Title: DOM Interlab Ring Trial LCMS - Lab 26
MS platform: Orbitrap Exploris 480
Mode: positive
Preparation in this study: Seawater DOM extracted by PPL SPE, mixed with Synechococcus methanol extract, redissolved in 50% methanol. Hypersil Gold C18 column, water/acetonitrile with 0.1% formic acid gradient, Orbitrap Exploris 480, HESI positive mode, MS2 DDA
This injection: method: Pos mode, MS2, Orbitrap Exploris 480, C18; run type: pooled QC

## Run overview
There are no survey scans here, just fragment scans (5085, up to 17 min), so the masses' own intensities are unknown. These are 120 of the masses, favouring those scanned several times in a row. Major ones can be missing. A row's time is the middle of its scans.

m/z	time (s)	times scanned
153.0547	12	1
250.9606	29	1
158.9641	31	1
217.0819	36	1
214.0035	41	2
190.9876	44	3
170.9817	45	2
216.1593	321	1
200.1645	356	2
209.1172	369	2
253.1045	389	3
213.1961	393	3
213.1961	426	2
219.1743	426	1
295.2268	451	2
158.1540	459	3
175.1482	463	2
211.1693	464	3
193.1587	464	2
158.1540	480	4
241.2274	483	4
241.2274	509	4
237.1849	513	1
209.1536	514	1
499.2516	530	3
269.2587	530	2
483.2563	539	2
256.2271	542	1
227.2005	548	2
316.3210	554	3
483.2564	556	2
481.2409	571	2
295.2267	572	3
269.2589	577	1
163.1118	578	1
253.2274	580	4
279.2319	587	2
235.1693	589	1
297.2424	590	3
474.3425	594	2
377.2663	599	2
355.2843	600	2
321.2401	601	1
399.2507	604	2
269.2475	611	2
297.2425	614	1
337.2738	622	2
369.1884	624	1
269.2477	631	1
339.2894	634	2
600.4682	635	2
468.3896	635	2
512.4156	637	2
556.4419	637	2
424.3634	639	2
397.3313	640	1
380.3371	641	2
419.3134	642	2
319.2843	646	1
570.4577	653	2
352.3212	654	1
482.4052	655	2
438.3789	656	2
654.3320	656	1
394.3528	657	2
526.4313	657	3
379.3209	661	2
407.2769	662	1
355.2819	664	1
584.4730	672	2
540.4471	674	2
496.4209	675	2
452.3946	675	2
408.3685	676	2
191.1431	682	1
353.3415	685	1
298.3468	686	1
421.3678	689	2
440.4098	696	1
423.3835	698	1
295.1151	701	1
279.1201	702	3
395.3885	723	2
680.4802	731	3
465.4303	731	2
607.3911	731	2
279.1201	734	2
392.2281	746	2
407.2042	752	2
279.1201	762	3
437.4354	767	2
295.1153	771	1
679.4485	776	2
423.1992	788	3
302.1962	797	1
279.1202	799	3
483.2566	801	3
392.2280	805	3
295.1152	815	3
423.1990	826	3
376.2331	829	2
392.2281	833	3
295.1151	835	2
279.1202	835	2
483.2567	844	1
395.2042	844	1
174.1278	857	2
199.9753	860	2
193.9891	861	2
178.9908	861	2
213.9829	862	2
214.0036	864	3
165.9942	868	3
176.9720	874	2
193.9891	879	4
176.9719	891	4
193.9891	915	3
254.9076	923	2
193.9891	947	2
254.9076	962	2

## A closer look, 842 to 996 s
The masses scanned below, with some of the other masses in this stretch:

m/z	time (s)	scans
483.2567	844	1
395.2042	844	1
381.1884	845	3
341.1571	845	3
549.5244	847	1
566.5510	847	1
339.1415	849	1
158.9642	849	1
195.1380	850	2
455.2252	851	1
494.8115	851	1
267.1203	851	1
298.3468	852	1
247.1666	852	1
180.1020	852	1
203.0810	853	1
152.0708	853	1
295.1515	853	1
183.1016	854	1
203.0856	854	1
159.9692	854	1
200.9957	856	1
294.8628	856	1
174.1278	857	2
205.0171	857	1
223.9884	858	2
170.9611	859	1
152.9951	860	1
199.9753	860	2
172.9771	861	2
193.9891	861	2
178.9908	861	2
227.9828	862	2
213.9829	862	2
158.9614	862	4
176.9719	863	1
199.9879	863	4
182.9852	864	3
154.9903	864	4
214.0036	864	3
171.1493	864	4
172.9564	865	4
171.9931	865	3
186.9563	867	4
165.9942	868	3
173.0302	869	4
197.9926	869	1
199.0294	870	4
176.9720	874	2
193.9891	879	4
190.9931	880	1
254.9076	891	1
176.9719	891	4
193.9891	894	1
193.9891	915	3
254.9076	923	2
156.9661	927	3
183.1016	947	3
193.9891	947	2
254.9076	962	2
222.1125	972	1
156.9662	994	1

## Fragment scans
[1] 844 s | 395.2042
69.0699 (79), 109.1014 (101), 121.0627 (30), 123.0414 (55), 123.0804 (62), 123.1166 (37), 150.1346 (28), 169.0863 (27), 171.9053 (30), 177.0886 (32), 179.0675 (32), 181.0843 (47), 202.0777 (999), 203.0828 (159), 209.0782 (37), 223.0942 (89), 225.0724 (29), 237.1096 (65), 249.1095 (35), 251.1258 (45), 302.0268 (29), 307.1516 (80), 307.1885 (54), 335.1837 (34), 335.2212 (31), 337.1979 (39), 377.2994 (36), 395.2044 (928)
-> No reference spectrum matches. Ranked ion formulas (unconfirmed): C19H32NaO7+ 0.20. Small ions: 109.1014 C8H13+, 69.0699 C5H9+.

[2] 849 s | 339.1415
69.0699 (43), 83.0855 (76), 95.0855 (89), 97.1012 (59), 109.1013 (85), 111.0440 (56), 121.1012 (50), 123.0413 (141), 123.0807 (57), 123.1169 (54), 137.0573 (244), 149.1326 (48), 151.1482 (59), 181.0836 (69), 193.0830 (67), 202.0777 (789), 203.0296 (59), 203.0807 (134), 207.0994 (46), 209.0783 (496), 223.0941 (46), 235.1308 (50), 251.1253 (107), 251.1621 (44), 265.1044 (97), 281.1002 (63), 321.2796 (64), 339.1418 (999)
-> Likely formula C15H24O7 ([M+Na]+, ion C15H24NaO7+). (p = 0.85).
Peak assignments:
69.0699 C5H9+
83.0855 C6H11+
95.0855 C7H11+
97.1012 C7H13+
109.1013 C8H13+
111.0440 C6H7O2+
121.1012 C9H13+
123.0413 C5H8NaO2+
123.1169 C9H15+
137.0573 C6H10NaO2+
149.1326 C11H17+
151.1482 C11H19+
181.0836 C8H14NaO3+
193.0830 C9H14NaO3+
207.0994 C10H16NaO3+
209.0783 C9H14NaO4+
223.0941 C10H16NaO4+
235.1308 C12H20NaO3+
251.1253 C12H20NaO4+ loss of C3H4O3
251.1621 C13H24NaO3+ loss of C2O4
265.1044 C12H18NaO5+ loss of C3H6O2
281.1002 C12H18NaO6+ loss of C3H6O
339.1418 C15H24NaO7+ precursor

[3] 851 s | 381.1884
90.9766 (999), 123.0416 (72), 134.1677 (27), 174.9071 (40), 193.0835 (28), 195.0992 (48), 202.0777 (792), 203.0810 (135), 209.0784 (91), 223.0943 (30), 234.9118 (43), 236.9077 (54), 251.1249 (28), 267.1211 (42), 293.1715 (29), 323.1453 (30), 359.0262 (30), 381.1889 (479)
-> Ion formula probably C18H30NaO7+. A better scan would help confirm this.

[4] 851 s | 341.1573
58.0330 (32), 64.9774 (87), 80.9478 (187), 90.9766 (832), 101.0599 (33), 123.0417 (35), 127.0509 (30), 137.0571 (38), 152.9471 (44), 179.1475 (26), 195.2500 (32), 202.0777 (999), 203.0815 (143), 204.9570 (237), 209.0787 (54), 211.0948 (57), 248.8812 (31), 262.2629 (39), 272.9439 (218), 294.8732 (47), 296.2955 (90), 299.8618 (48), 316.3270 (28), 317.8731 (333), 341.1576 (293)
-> Ion formula probably C15H26NaO7+. A better scan would help confirm this. Some main peaks are unassigned, so the spectrum may be mixed.

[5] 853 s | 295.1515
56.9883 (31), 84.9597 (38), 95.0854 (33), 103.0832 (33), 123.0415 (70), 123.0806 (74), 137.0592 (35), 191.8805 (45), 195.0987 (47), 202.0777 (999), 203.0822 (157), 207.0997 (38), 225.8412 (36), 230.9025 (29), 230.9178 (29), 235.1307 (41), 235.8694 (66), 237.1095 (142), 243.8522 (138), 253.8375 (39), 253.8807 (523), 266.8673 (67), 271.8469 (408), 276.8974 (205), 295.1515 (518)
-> Ion formula probably C14H24NaO5+. The call may need more than this one scan. Some main peaks are unassigned, so the spectrum may be mixed.

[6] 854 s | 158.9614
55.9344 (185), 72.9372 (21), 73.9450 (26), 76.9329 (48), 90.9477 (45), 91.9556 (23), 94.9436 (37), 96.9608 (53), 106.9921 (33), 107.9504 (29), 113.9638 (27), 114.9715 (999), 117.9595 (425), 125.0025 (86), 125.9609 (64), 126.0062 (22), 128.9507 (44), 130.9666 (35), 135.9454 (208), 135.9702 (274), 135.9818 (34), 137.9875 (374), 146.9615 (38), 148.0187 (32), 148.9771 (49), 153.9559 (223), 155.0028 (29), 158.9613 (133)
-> Reads as salt cluster ion. (p = 0.80)

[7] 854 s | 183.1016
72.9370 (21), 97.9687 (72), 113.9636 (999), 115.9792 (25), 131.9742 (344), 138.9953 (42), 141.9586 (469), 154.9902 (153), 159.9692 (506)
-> Reads as inorganic or metal-containing ion. (p = 0.80)

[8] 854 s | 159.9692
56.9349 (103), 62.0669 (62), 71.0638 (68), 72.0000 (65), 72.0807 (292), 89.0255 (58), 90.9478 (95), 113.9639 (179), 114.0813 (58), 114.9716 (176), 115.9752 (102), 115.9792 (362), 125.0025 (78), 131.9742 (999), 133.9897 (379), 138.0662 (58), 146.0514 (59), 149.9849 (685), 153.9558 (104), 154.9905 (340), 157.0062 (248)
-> Reads as inorganic or metal-containing ion. (p = 0.80)

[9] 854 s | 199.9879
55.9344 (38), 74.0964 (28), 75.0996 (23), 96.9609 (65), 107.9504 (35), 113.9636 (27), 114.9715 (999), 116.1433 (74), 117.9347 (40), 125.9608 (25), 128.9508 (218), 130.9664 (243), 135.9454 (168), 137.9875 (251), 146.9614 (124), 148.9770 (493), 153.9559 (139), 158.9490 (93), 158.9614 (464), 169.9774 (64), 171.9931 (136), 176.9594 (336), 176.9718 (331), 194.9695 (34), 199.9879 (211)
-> Reads as inorganic or metal-containing ion. (p = 0.80)

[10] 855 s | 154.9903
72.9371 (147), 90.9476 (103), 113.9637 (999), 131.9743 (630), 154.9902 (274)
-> Reads as inorganic or metal-containing ion. (p = 0.80)

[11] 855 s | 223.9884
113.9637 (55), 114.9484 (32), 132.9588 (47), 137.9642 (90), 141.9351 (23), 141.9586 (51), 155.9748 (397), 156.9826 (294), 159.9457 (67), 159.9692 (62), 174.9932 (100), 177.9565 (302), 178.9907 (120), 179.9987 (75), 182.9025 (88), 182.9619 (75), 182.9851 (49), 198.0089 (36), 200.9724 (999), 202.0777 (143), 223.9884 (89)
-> Reads as inorganic or metal-containing ion. (p = 0.80)

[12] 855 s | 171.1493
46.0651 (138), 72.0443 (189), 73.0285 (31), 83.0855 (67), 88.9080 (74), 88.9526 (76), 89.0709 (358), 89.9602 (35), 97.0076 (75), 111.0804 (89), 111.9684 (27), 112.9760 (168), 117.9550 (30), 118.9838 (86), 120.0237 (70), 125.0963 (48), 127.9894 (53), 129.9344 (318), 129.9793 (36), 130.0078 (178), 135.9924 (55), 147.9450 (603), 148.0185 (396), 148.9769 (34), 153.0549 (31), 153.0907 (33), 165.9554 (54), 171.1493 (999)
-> Ion formula probably C9H19N2O+.

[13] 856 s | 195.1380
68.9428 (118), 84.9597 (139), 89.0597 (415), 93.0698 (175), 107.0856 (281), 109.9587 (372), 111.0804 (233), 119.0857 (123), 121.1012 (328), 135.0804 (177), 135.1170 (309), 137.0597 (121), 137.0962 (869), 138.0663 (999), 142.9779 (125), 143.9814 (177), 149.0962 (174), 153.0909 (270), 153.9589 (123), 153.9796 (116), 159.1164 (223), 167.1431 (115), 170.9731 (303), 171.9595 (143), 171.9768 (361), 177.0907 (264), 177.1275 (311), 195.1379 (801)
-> Likely formula C12H18O2 ([M+H]+, ion C12H19O2+). (p = 0.82).
Peak assignments:
93.0698 C7H9+
107.0856 C8H11+ loss of C4H8O2
111.0804 C7H11O+ loss of C5H8O
119.0857 C9H11+ loss of C3H8O2
121.1012 C9H13+ loss of C3H6O2
135.0804 C9H11O+ loss of C3H8O
135.1170 C10H15+ loss of C2H4O2
137.0597 C8H9O2+ loss of C4H10
137.0962 C9H13O+ loss of C3H6O
149.0962 C10H13O+ loss of C2H6O
153.0909 C9H13O2+ loss of C3H6
159.1164 C12H15+ loss of 2 H2O
167.1431 C11H19O+ loss of CO
177.1275 C12H17O+ loss of H2O
195.1379 C12H19O2+ precursor

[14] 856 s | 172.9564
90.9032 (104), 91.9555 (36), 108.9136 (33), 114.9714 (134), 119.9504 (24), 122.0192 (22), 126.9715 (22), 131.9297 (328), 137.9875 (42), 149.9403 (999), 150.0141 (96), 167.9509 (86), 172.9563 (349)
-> Reads as inorganic or metal-containing ion. (p = 0.80)

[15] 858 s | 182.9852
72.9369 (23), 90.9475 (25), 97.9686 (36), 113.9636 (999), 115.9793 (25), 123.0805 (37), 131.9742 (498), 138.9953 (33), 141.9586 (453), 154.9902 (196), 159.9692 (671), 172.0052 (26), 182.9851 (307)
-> Reads as inorganic or metal-containing ion. (p = 0.80)

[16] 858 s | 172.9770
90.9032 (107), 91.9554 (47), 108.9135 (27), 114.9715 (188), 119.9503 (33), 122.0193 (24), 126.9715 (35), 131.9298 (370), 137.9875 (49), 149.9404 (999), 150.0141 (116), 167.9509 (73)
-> Reads as inorganic or metal-containing ion. (p = 0.80)

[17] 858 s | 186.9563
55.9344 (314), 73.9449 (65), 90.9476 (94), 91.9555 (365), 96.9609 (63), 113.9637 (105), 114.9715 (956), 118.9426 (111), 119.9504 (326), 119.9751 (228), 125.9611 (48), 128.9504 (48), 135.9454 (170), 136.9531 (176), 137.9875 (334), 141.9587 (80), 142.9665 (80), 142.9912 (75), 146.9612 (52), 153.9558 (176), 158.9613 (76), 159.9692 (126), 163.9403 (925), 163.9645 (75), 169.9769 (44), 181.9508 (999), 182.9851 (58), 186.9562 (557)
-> Reads as inorganic or metal-containing ion. (p = 0.80)

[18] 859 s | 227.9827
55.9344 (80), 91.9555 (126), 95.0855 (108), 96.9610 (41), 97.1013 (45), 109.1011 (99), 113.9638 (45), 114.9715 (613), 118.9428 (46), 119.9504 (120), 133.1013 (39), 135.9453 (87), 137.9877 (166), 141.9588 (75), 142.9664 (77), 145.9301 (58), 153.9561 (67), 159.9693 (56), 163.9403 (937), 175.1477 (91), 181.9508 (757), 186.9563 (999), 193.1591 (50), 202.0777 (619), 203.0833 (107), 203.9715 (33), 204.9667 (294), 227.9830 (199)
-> Reads as inorganic or metal-containing ion. (p = 0.80)

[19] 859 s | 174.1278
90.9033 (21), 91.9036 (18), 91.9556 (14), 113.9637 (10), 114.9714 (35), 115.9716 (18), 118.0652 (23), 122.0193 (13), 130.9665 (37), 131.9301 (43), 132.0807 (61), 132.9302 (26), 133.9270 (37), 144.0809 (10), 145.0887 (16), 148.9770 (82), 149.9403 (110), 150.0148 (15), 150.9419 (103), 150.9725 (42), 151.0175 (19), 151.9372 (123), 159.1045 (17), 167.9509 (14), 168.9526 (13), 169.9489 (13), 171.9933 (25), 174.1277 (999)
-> Ion formula probably C12H16N+. A better scan would help confirm this.

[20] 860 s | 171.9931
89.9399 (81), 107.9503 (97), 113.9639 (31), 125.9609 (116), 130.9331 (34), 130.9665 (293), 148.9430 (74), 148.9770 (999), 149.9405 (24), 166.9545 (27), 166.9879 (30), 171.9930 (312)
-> Reads as inorganic or metal-containing ion. (p = 0.80)

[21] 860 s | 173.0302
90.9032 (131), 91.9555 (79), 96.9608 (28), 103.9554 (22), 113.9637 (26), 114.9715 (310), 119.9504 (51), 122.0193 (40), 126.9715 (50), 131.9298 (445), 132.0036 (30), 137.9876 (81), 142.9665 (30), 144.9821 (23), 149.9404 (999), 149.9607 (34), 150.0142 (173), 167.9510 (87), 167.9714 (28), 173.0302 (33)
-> Reads as inorganic or metal-containing ion. (p = 0.80)

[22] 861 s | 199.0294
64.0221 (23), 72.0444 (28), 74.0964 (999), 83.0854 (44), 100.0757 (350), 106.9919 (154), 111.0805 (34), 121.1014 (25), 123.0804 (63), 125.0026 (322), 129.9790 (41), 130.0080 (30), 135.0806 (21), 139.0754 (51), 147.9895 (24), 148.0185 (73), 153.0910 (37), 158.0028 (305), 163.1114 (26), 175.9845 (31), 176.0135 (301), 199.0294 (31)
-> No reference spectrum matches. No formula scored well.

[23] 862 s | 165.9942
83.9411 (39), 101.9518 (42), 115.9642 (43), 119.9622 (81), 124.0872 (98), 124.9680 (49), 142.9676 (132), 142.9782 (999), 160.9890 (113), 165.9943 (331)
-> Reads as inorganic or metal-containing ion. (p = 0.80)

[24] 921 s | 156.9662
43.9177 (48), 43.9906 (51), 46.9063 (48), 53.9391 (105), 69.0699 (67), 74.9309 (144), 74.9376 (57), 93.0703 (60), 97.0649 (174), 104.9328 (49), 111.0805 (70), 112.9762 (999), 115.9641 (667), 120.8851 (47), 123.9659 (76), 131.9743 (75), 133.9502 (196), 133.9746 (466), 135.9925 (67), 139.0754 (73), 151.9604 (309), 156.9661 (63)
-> Reads as inorganic or metal-containing ion. (p = 0.80)

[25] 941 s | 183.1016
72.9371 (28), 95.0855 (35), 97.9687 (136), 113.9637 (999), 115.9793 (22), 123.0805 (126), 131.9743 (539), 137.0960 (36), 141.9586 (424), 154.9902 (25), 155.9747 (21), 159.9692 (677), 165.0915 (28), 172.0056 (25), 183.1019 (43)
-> Reads as inorganic or metal-containing ion. A better scan would help confirm this. (p = 0.78)

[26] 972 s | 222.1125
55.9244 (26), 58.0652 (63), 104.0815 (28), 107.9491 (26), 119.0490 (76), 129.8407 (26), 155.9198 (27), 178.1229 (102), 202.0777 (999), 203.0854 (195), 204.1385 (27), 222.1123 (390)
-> Ion formula probably C12H16NO3+. This ion alone may not settle the call. Some main peaks are unassigned, so the spectrum may be mixed.

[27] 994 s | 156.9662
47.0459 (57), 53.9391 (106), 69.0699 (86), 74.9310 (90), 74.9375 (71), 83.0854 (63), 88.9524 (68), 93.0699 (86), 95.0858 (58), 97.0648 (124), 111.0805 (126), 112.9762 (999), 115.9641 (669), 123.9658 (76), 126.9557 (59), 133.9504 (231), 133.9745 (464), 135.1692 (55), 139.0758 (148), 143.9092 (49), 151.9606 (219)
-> Reads as inorganic or metal-containing ion. (p = 0.80)

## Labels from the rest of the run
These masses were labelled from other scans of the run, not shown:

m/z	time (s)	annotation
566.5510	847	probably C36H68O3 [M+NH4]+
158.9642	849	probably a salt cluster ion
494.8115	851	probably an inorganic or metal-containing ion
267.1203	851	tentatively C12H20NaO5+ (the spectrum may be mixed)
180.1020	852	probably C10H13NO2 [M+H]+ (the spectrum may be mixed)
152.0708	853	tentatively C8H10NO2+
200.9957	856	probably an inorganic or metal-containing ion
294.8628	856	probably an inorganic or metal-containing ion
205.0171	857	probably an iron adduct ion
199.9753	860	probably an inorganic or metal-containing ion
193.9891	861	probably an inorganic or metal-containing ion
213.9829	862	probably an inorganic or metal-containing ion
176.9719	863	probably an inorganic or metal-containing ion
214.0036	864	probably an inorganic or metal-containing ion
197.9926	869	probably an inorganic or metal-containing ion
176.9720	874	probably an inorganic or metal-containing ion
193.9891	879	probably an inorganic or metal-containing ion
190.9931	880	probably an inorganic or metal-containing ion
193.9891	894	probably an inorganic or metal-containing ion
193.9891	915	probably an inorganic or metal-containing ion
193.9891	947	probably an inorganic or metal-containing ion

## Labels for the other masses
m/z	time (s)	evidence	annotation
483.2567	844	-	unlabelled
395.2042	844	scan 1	unlabelled
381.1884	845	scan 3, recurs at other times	tentatively C18H30NaO7+ (perhaps background, or a peak's tail)
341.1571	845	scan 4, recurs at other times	tentatively C15H26NaO7+ (the spectrum may be mixed) (perhaps background, or a peak's tail)
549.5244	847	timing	probably [M+H]+ of the molecule that gives 566.5510 (C36H68O3)
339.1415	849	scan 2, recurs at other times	probably C15H24O7 [M+Na]+ (perhaps background, or a peak's tail)
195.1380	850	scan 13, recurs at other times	probably C12H18O2 [M+H]+ (perhaps background, or a peak's tail)
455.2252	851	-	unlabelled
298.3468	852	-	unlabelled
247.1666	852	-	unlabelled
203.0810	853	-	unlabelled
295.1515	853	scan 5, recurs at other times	tentatively C14H24NaO5+ (the spectrum may be mixed) (perhaps background, or a peak's tail)
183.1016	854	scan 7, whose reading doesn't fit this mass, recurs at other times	unlabelled (perhaps background, or a peak's tail)
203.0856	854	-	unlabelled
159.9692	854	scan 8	probably an inorganic or metal-containing ion
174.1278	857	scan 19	tentatively C12H16N+
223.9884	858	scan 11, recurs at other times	probably an inorganic or metal-containing ion (perhaps background, or a peak's tail)
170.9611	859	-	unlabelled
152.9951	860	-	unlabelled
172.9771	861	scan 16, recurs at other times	probably an inorganic or metal-containing ion (perhaps background, or a peak's tail)
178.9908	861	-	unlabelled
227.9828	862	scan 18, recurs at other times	probably an inorganic or metal-containing ion (perhaps background, or a peak's tail)
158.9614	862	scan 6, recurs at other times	probably a salt cluster ion (perhaps background, or a peak's tail)
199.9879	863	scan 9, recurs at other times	probably an inorganic or metal-containing ion (perhaps background, or a peak's tail)
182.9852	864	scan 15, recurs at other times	probably an inorganic or metal-containing ion (perhaps background, or a peak's tail)
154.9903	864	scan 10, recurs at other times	probably an inorganic or metal-containing ion (perhaps background, or a peak's tail)
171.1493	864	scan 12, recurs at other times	tentatively C9H19N2O+ (perhaps background, or a peak's tail)
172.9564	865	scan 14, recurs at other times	probably an inorganic or metal-containing ion (perhaps background, or a peak's tail)
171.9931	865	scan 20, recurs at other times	probably an inorganic or metal-containing ion (perhaps background, or a peak's tail)
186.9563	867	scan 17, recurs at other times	probably an inorganic or metal-containing ion (perhaps background, or a peak's tail)
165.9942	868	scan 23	probably an inorganic or metal-containing ion
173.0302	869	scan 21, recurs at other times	probably an inorganic or metal-containing ion (perhaps background, or a peak's tail)
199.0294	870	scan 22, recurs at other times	unlabelled (perhaps background, or a peak's tail)
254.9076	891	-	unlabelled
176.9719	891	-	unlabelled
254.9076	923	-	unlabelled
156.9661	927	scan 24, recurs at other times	probably an inorganic or metal-containing ion (perhaps background, or a peak's tail)
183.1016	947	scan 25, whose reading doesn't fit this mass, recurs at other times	unlabelled (perhaps background, or a peak's tail)
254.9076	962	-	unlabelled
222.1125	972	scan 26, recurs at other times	tentatively C12H16NO3+ (the spectrum may be mixed) (perhaps background, or a peak's tail)
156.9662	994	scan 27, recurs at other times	probably an inorganic or metal-containing ion (perhaps background, or a peak's tail)

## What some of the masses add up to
- At 847 s, 2 masses probably come from one molecule, C36H68O3: 566.5510 [M+NH4]+ and 549.5244 [M+H]+.